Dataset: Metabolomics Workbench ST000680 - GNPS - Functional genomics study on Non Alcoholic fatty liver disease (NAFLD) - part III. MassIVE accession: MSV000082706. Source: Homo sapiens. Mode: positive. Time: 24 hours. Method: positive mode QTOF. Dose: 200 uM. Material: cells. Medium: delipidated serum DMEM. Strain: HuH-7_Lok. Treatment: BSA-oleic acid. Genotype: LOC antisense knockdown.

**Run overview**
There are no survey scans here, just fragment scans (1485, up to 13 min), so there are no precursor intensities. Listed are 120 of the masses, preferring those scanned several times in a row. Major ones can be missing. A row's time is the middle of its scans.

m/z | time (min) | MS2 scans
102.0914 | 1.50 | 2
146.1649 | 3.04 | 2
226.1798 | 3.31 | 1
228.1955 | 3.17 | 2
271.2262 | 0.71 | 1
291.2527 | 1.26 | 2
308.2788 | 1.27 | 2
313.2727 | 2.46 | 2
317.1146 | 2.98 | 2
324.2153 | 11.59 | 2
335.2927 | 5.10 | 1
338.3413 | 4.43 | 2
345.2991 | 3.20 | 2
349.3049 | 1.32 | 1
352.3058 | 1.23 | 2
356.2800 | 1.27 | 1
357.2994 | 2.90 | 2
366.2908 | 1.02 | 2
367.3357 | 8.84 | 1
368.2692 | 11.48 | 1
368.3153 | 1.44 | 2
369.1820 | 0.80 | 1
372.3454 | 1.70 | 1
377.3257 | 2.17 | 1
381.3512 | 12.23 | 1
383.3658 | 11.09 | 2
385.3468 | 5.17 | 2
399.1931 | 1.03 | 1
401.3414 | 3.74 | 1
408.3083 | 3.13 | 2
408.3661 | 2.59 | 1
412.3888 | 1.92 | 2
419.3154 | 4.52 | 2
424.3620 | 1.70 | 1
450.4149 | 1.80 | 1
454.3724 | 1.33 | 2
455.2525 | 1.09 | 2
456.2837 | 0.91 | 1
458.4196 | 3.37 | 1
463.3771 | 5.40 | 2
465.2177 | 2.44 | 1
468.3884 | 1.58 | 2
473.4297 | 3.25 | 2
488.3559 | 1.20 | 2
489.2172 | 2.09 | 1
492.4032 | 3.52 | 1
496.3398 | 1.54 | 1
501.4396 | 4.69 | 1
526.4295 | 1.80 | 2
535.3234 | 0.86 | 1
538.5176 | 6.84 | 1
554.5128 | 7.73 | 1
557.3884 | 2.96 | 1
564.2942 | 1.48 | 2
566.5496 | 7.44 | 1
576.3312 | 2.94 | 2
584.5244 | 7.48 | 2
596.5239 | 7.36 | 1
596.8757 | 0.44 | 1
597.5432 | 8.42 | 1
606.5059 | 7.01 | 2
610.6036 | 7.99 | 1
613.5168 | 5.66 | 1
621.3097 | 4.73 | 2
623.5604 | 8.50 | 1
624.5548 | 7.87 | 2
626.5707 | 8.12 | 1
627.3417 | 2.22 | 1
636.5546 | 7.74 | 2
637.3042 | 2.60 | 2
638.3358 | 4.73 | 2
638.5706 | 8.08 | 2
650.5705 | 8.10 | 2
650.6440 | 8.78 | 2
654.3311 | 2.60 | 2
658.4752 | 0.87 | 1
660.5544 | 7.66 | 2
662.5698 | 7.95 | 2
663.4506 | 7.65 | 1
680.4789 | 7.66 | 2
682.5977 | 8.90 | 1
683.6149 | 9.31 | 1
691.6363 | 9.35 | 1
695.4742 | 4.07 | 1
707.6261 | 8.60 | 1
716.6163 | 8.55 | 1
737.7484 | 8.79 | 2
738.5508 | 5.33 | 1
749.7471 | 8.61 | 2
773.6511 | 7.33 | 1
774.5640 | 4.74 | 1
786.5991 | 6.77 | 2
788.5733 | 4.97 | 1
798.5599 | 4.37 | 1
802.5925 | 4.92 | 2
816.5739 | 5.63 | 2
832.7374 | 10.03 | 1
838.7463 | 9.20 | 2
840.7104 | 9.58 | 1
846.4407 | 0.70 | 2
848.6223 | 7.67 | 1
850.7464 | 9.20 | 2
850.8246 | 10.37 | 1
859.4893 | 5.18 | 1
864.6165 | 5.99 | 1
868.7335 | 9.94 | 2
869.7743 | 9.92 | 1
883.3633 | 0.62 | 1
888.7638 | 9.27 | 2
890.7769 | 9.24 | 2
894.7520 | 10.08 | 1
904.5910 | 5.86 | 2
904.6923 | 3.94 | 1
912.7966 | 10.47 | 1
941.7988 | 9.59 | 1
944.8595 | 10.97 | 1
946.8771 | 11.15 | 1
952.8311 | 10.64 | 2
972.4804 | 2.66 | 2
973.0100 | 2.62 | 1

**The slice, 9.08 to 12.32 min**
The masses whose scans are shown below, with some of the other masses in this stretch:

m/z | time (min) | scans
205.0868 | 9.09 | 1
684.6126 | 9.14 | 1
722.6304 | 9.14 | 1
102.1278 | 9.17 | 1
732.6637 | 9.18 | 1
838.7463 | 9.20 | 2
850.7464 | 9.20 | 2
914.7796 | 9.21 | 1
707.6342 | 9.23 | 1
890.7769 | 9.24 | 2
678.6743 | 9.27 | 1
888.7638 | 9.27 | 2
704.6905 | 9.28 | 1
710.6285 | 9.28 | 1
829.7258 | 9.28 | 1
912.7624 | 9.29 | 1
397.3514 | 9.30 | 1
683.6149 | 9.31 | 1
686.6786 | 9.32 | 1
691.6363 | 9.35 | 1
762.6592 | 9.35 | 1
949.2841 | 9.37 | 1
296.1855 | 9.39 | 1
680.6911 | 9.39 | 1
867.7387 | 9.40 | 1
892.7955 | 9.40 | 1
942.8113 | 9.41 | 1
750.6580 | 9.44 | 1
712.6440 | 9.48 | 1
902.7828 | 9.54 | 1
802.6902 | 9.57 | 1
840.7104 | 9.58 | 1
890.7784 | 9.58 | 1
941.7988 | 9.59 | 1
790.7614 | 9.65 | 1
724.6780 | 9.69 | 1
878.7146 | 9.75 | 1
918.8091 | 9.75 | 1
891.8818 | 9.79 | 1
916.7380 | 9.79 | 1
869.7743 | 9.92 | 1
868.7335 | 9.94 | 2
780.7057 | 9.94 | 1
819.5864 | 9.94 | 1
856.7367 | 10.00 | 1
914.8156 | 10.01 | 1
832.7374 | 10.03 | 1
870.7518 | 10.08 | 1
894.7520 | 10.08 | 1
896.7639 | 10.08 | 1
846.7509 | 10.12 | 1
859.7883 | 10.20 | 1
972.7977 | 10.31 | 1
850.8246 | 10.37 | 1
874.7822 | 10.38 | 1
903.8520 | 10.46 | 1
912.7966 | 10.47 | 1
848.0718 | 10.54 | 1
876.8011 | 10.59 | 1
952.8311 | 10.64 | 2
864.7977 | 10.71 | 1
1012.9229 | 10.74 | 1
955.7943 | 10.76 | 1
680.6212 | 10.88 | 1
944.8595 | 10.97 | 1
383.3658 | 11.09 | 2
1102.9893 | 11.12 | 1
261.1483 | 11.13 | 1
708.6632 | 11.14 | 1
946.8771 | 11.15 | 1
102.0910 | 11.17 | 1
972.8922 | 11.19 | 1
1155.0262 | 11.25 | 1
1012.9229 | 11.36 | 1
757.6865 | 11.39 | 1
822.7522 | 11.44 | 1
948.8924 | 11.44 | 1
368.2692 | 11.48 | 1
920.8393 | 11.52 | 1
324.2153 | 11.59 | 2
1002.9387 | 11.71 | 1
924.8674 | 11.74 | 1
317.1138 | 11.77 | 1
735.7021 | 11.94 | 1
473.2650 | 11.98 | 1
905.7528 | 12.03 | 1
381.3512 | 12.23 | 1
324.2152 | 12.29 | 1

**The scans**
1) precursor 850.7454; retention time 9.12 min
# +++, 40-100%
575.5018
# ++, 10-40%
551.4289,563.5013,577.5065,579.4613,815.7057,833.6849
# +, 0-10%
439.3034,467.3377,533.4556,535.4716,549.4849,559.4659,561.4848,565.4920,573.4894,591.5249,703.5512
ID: Best ion formula, uncertain: C52H100NO7+.
Fragment ions:
549.4849 C35H65O4+
551.4289 C33H59O6+
561.4848 C36H65O4+
563.5013 C36H67O4+
575.5018 C37H67O4+
579.4613 C35H63O6+

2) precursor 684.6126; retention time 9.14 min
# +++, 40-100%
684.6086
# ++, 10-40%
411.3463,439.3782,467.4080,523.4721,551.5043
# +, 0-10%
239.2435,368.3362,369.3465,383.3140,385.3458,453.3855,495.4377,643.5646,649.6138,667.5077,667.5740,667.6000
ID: Level 3: TG 38:0 | C41H78O6 | [M+NH4]+.
Fragment ions:
383.3140 C23H43O4+
411.3463 C25H47O4+
439.3782 C27H51O4+
467.4080 C29H55O4+
495.4377 C31H59O4+
523.4721 C33H63O4+
551.5043 C35H67O4+
684.6086 precursor

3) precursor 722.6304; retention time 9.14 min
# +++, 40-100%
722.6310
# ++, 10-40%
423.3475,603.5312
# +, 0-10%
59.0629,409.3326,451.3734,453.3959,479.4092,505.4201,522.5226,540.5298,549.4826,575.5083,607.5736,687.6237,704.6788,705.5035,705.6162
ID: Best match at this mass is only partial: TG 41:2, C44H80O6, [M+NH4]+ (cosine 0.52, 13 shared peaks).

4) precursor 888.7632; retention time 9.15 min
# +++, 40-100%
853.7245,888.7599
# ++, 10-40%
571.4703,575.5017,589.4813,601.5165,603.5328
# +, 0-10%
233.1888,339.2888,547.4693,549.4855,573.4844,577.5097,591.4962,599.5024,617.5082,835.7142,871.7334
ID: Likely formula C55H98O7 ([M+NH4]+, ion C55H102NO7+). Class: Glycerolipids.
Fragment ions:
339.2888 C21H39O3+
547.4693 C35H63O4+
571.4703 C37H63O4+
573.4844 C37H65O4+
575.5017 C37H67O4+
589.4813 C37H65O5+
591.4962 C37H67O5+
599.5024 C39H67O4+
601.5165 C39H69O4+
603.5328 C39H71O4+
835.7142 C55H95O5+ loss of 2 H2O + NH3
853.7245 C55H97O6+ loss of H2O + NH3
871.7334 C55H99O7+ loss of NH3
888.7599 precursor

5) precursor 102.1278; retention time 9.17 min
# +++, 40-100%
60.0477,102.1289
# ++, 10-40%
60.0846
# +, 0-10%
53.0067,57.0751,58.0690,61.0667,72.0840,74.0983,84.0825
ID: Best ion formula, uncertain: C6H16N+.

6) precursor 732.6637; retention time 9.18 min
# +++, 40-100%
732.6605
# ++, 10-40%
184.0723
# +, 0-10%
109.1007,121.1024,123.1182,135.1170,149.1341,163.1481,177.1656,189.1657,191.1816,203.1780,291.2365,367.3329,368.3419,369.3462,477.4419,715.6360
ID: Neutral losses: NH3 to 715.6360. Small ions: 163.1481 C12H19+, 135.1170 C10H15+, 109.1007 C8H13+.

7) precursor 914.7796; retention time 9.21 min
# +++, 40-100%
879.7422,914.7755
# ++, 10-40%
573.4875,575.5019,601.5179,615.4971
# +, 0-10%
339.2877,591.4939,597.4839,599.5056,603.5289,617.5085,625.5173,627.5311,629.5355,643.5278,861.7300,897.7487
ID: Best ion formula, uncertain: C57H104NO7+.
Fragment ions:
573.4875 C37H65O4+
575.5019 C37H67O4+
597.4839 C39H65O4+
599.5056 C39H67O4+
601.5179 C39H69O4+
615.4971 C39H67O5+
625.5173 C41H69O4+
627.5311 C41H71O4+
861.7300 C57H97O5+ loss of 2 H2O + NH3
879.7422 C57H99O6+ loss of H2O + NH3
897.7487 C57H101O7+ loss of NH3
914.7755 precursor

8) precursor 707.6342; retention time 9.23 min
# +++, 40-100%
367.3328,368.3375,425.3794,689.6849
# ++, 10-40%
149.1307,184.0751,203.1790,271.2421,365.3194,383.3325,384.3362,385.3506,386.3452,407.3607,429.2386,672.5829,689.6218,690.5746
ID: Best ion formula, uncertain: C48H83O3+. This scan alone may not settle the call.

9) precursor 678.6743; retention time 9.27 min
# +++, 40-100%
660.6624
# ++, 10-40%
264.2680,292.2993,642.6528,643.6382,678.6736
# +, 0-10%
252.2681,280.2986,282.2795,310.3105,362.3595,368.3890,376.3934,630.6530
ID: Tentatively the lipid Cer 44:1;O2 (C44H87NO3, [M+H]+).
Fragment ions:
264.2680 C18H34N+
280.2986 C19H38N+
292.2993 C20H38N+
310.3105 C20H40NO+
642.6528 C44H84NO+ loss of 2 H2O
643.6382 C44H83O2+ loss of H2O + NH3
660.6624 C44H86NO2+ loss of H2O
678.6736 precursor

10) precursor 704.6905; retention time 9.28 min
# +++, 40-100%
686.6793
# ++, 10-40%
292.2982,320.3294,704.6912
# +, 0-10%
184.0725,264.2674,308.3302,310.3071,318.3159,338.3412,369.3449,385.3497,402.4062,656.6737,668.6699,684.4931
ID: Likely formula C46H89NO3 ([M+H]+, ion C46H90NO3+). Class: Sphingolipids.
Fragment ions:
292.2982 C20H38N+
320.3294 C22H42N+
668.6699 C46H86NO+ loss of 2 H2O
686.6793 C46H88NO2+ loss of H2O
704.6912 precursor

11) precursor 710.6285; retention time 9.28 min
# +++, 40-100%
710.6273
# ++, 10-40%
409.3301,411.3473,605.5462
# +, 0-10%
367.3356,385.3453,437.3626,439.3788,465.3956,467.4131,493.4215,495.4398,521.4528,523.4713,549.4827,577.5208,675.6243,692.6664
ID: Level 3: TG 40:1 | C43H80O6 | [M+NH4]+.
Fragment ions:
367.3356 C27H43+
385.3453 C27H45O+
409.3301 C25H45O4+
411.3473 C25H47O4+
437.3626 C27H49O4+
439.3788 C27H51O4+
465.3956 C29H53O4+
495.4398 C31H59O4+
523.4713 C33H63O4+
577.5208 C37H69O4+
710.6273 precursor

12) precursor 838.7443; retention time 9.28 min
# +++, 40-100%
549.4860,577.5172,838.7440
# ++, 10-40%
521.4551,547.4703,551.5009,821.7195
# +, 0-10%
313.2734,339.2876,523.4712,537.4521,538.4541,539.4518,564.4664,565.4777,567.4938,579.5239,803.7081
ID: Likely formula C51H96O7 ([M+NH4]+, ion C51H100NO7+). Class: Glycerolipids.
Fragment ions:
313.2734 C19H37O3+
339.2876 C21H39O3+
521.4551 C33H61O4+
549.4860 C35H65O4+
551.5009 C35H67O4+
577.5172 C37H69O4+
803.7081 C51H95O6+ loss of H2O + NH3
821.7195 C51H97O7+ loss of NH3
838.7440 precursor

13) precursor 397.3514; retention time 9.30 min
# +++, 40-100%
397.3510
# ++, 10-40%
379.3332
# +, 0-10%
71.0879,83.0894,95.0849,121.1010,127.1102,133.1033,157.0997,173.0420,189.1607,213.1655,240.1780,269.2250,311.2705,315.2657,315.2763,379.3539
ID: Small ions: 121.1010 C9H13+, 95.0849 C7H11+.

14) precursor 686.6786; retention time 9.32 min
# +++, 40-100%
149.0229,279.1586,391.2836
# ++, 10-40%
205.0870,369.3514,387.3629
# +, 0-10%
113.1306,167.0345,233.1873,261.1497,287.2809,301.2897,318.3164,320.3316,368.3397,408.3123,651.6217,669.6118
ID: Best ion formula, uncertain: C46H88NO2+. This ion alone may not settle the call. Much of the strong signal is not assigned to this ion.

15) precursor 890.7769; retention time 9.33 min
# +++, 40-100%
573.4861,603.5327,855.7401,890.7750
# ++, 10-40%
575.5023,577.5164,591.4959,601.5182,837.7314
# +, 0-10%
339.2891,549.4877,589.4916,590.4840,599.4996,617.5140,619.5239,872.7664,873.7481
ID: Best ion formula, uncertain: C55H104NO7+.
Fragment ions:
339.2891 C21H39O3+
573.4861 C37H65O4+
575.5023 C37H67O4+
577.5164 C37H69O4+
591.4959 C37H67O5+
601.5182 C39H69O4+
603.5327 C39H71O4+
617.5140 C39H69O5+
837.7314 C55H97O5+ loss of 2 H2O + NH3
855.7401 C55H99O6+ loss of H2O + NH3
872.7664 C55H102NO6+ loss of H2O
890.7750 precursor

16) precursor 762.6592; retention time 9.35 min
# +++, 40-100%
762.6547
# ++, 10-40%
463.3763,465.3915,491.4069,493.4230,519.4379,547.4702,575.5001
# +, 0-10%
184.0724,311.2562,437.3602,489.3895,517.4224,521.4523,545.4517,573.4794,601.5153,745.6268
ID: [M+NH4]+ of TG 44:3, C47H84O6 (rule-based lipid annotation).
Fragment ions:
311.2562 C19H35O3+
437.3602 C27H49O4+
463.3763 C29H51O4+
465.3915 C29H53O4+
491.4069 C31H55O4+
493.4230 C31H57O4+
517.4224 C33H57O4+
519.4379 C33H59O4+
547.4702 C35H63O4+
575.5001 C37H67O4+
601.5153 C39H69O4+
762.6547 precursor

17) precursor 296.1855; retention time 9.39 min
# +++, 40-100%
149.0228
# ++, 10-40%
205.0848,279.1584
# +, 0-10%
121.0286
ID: Likely Dibutyl phthalate, CCCCOC(=O)c1ccccc1C(=O)OCCCC or a close isomer (C16H22O4, [M+NH4]+). Class: Benzene and substituted derivatives.
Fragment ions:
149.0228 C8H5O3+
279.1584 C16H23O4+ loss of NH3
Candidates for C16H22O4 [M+NH4]+, with the chance of each:
0.45 Dibutyl phthalate, CCCCOC(=O)c1ccccc1C(=O)OCCCC
0.03 Diisobutyl phthalate, CC(C)COC(=O)c1ccccc1C(=O)OCC(C)C
0.52 other

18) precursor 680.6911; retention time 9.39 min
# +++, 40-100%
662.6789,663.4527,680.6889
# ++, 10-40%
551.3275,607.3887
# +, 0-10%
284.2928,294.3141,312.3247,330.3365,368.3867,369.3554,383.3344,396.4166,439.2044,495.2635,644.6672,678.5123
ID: Likely formula C44H89NO3 ([M+H]+, ion C44H90NO3+).

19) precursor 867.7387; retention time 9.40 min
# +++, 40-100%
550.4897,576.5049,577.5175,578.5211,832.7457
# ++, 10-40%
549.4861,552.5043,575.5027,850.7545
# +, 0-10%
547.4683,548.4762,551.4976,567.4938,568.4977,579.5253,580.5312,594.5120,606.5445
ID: Best ion formula, uncertain: C56H99O6+.

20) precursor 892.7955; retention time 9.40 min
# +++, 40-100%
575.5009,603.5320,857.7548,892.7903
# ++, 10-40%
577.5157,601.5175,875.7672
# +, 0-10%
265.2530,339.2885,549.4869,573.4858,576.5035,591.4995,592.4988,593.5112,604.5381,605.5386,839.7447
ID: Likely formula C55H102O7 ([M+NH4]+, ion C55H106NO7+). Class: Glycerolipids.
Fragment ions:
575.5009 C37H67O4+
577.5157 C37H69O4+
593.5112 C37H69O5+
603.5320 C39H71O4+
839.7447 C55H99O5+ loss of 2 H2O + NH3
857.7548 C55H101O6+ loss of H2O + NH3
875.7672 C55H103O7+ loss of NH3
892.7903 precursor

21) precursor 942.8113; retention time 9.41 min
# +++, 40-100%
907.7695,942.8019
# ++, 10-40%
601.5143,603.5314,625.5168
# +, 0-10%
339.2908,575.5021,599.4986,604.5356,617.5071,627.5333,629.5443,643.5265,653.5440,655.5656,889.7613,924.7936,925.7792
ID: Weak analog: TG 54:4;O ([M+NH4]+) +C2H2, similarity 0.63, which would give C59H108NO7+.

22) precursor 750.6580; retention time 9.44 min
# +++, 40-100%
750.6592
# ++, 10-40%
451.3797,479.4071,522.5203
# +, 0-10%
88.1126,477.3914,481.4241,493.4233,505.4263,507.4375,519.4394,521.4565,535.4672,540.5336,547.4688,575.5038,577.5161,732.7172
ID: The ion is C46H88NO6+. Class: Glycerolipids.
Fragment ions:
451.3797 C28H51O4+
477.3914 C30H53O4+
479.4071 C30H55O4+
481.4241 C30H57O4+
493.4233 C31H57O4+
505.4263 C32H57O4+
507.4375 C32H59O4+
519.4394 C33H59O4+
521.4565 C33H61O4+
540.5336 C34H70NO3+
547.4688 C35H63O4+
575.5038 C37H67O4+
577.5161 C37H69O4+
750.6592 precursor

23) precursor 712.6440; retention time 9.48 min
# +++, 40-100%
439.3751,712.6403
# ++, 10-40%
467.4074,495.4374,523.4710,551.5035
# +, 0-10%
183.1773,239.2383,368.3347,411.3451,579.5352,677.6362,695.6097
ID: Level 3: TG 40:0 | C43H82O6 | [M+NH4]+. Sum composition; the individual chains are not resolved.
Fragment ions:
411.3451 C25H47O4+
467.4074 C29H55O4+
523.4710 C33H63O4+
551.5035 C35H67O4+
712.6403 precursor

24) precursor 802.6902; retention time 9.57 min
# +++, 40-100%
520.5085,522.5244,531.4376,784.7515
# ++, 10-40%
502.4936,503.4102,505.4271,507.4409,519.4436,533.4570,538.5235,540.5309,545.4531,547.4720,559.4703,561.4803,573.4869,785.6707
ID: The ion is C50H92NO6+.
Fragment ions:
503.4102 C32H55O4+
505.4271 C32H57O4+
507.4409 C32H59O4+
520.5085 C34H66NO2+
522.5244 C34H68NO2+
531.4376 C34H59O4+
533.4570 C34H61O4+
545.4531 C35H61O4+
547.4720 C35H63O4+
559.4703 C36H63O4+
573.4869 C37H65O4+

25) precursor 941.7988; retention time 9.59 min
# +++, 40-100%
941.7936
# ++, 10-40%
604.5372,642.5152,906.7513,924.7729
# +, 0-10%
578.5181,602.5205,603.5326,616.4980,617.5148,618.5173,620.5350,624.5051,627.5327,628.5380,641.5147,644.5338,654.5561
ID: Best ion formula, uncertain: C59H106NO7+. The selected precursor is its M+1 isotope peak.

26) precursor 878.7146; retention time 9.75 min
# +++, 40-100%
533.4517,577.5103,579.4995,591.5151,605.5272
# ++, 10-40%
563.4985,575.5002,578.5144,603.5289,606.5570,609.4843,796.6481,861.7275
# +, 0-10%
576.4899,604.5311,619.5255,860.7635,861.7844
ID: Best ion formula, uncertain: C54H97NNaO6+. This ion alone may not settle the call.
Fragment ions:
533.4517 C32H62NaO4+
563.4985 C34H68NaO4+
579.4995 C36H67O5+
591.5151 C41H67O2+
603.5289 C37H72NaO4+
619.5255 C37H72NaO5+

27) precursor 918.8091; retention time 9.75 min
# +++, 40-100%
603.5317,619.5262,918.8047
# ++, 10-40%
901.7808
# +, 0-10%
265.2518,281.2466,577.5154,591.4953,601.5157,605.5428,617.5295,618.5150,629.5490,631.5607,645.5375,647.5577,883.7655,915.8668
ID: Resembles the [M+NH4]+ spectrum of TG 54:4 (m/z 900.8015); the precursor differs by +H2O. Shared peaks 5, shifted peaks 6. That gives C57H108NO7+. The scaffold is a hypothesis.
Fragment ions:
265.2518 C18H33O+
281.2466 C18H33O2+
577.5154 C37H69O4+
591.4953 C37H67O5+
601.5157 C39H69O4+
603.5317 C39H71O4+
619.5262 C39H71O5+
629.5490 C41H73O4+
647.5577 C41H75O5+
901.7808 C57H105O7+ loss of NH3
918.8047 precursor

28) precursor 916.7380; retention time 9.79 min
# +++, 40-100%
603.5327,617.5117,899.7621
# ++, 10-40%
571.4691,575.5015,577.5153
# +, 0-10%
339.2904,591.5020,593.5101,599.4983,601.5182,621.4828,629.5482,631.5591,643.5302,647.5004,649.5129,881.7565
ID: Level 3: TG 56:10 | C59H94O6 | [M+NH4]+.
Fragment ions:
339.2904 C21H39O3+
571.4691 C37H63O4+
575.5015 C37H67O4+
577.5153 C37H69O4+
601.5182 C39H69O4+
603.5327 C39H71O4+
617.5117 C39H69O5+
629.5482 C41H73O4+
643.5302 C41H71O5+
647.5004 C43H67O4+

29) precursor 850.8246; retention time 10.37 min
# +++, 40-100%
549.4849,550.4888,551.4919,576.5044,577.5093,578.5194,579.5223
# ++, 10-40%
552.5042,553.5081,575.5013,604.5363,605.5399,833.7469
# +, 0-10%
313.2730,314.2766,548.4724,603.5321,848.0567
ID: Best ion formula, uncertain: C54H108NO5+. This scan alone may not settle the call. Much of the strong signal is not assigned to this ion.

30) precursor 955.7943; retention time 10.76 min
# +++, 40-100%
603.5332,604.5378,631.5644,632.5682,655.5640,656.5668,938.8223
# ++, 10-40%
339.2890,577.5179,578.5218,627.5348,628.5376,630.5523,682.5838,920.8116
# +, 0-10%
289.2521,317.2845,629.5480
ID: Best ion formula, uncertain: C58H108NaO8+. This ion alone may not settle the call.
Fragment ions:
289.2521 C20H33O+
317.2845 C22H37O+
339.2890 C21H39O3+
682.5838 C43H79NaO4+•

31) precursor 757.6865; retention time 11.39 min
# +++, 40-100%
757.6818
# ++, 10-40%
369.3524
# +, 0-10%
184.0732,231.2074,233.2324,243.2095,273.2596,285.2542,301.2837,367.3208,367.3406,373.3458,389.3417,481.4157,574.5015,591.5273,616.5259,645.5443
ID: Probably CE 26:4, C53H88O2, as [M+H]+. This scan alone may not settle the call.
Fragment ions:
243.2095 C18H27+
369.3524 C27H45+
373.3458 C26H45O+
389.3417 C26H45O2+
757.6818 precursor

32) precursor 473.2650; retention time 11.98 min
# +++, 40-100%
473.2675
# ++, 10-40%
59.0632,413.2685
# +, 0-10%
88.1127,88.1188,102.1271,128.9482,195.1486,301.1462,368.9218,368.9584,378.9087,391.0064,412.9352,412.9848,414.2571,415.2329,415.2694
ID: Small ions: 102.1271 C6H16N+, 88.1127 C5H14N+.

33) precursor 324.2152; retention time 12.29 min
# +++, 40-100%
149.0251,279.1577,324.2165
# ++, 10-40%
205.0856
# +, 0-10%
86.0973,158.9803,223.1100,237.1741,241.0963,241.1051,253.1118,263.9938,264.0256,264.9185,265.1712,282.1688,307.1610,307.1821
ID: Neutral losses: C2H7N to 279.1577. Formula candidates: C18H30NO4+, score 0.29.

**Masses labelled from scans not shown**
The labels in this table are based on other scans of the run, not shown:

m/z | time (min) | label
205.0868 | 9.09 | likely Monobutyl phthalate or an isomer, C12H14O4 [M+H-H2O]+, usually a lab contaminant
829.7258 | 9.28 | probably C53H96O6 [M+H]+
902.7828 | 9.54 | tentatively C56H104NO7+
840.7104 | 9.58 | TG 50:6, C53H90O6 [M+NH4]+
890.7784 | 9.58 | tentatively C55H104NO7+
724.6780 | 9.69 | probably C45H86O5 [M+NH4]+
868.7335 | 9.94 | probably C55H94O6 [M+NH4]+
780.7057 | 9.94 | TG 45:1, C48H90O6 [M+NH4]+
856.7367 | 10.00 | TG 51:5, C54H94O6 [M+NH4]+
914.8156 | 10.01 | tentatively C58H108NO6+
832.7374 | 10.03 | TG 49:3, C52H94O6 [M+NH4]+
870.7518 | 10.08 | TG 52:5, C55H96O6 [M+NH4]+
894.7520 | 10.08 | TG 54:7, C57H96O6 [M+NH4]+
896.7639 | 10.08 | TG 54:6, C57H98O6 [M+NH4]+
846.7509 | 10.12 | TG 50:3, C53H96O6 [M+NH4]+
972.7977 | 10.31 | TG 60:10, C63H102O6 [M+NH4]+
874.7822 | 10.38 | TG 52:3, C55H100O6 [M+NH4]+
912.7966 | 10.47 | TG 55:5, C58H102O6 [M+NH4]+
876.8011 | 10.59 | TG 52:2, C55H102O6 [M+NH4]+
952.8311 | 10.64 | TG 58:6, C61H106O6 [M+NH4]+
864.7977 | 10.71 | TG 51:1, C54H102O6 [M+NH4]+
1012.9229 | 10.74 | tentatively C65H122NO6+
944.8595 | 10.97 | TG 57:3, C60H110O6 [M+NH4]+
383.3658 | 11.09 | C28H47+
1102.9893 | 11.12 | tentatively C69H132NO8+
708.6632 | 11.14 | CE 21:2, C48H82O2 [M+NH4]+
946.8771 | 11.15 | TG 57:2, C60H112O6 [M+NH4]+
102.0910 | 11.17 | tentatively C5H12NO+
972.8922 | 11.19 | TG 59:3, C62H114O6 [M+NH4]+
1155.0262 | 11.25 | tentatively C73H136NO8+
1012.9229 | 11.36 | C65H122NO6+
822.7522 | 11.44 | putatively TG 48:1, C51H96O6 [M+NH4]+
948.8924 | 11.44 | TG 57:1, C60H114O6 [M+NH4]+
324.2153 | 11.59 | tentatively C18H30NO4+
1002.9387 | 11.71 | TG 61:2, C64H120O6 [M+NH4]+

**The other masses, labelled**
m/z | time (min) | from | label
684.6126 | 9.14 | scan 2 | TG 38:0, C41H78O6 [M+NH4]+
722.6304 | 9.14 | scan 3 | unlabelled
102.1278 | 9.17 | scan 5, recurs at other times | tentatively C6H16N+ (perhaps background, or a peak's tail)
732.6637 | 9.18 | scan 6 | unlabelled
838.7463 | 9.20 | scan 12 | probably C51H96O7 [M+NH4]+
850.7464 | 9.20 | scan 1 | tentatively C52H100NO7+
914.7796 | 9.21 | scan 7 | tentatively C57H104NO7+
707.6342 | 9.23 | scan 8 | tentatively C48H83O3+
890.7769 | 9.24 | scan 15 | tentatively C55H104NO7+
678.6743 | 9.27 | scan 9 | tentatively Cer 44:1;O2, C44H87NO3 [M+H]+
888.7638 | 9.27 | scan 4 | probably C55H98O7 [M+NH4]+
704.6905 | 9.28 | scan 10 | probably C46H89NO3 [M+H]+
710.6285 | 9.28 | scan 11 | TG 40:1, C43H80O6 [M+NH4]+
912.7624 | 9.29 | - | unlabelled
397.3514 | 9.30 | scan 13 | unlabelled
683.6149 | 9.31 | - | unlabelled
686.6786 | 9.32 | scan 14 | tentatively C46H88NO2+ (the spectrum may be mixed)
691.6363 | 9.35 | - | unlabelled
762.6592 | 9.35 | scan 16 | TG 44:3, C47H84O6 [M+NH4]+
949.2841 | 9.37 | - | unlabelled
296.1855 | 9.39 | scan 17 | likely Dibutyl phthalate or an isomer, C16H22O4 [M+NH4]+, usually a lab contaminant
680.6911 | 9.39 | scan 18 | probably C44H89NO3 [M+H]+
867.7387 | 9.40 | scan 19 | tentatively C56H99O6+
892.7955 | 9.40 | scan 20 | probably C55H102O7 [M+NH4]+
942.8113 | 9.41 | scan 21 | unlabelled
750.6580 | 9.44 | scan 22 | C46H88NO6+
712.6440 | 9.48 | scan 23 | TG 40:0, C43H82O6 [M+NH4]+
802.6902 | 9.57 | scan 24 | C50H92NO6+
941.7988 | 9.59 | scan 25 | perhaps an isotope peak of C59H106NO7+
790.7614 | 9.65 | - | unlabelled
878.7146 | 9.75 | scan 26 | tentatively C54H97NNaO6+
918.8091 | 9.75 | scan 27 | C57H108NO7+
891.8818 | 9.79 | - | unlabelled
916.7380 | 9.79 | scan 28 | TG 56:10, C59H94O6 [M+NH4]+
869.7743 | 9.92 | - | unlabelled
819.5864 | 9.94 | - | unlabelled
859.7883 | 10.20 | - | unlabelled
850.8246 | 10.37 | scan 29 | tentatively C54H108NO5+ (the spectrum may be mixed)
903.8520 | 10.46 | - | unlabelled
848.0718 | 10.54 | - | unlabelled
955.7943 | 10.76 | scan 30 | tentatively C58H108NaO8+
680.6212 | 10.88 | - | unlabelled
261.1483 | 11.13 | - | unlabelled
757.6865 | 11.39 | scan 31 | likely CE 26:4, C53H88O2 [M+H]+
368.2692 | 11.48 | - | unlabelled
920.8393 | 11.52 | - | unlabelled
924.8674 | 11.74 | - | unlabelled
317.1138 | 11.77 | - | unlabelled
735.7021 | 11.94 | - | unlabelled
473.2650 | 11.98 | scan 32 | unlabelled
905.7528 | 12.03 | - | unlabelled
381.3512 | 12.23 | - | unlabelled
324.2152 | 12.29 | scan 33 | unlabelled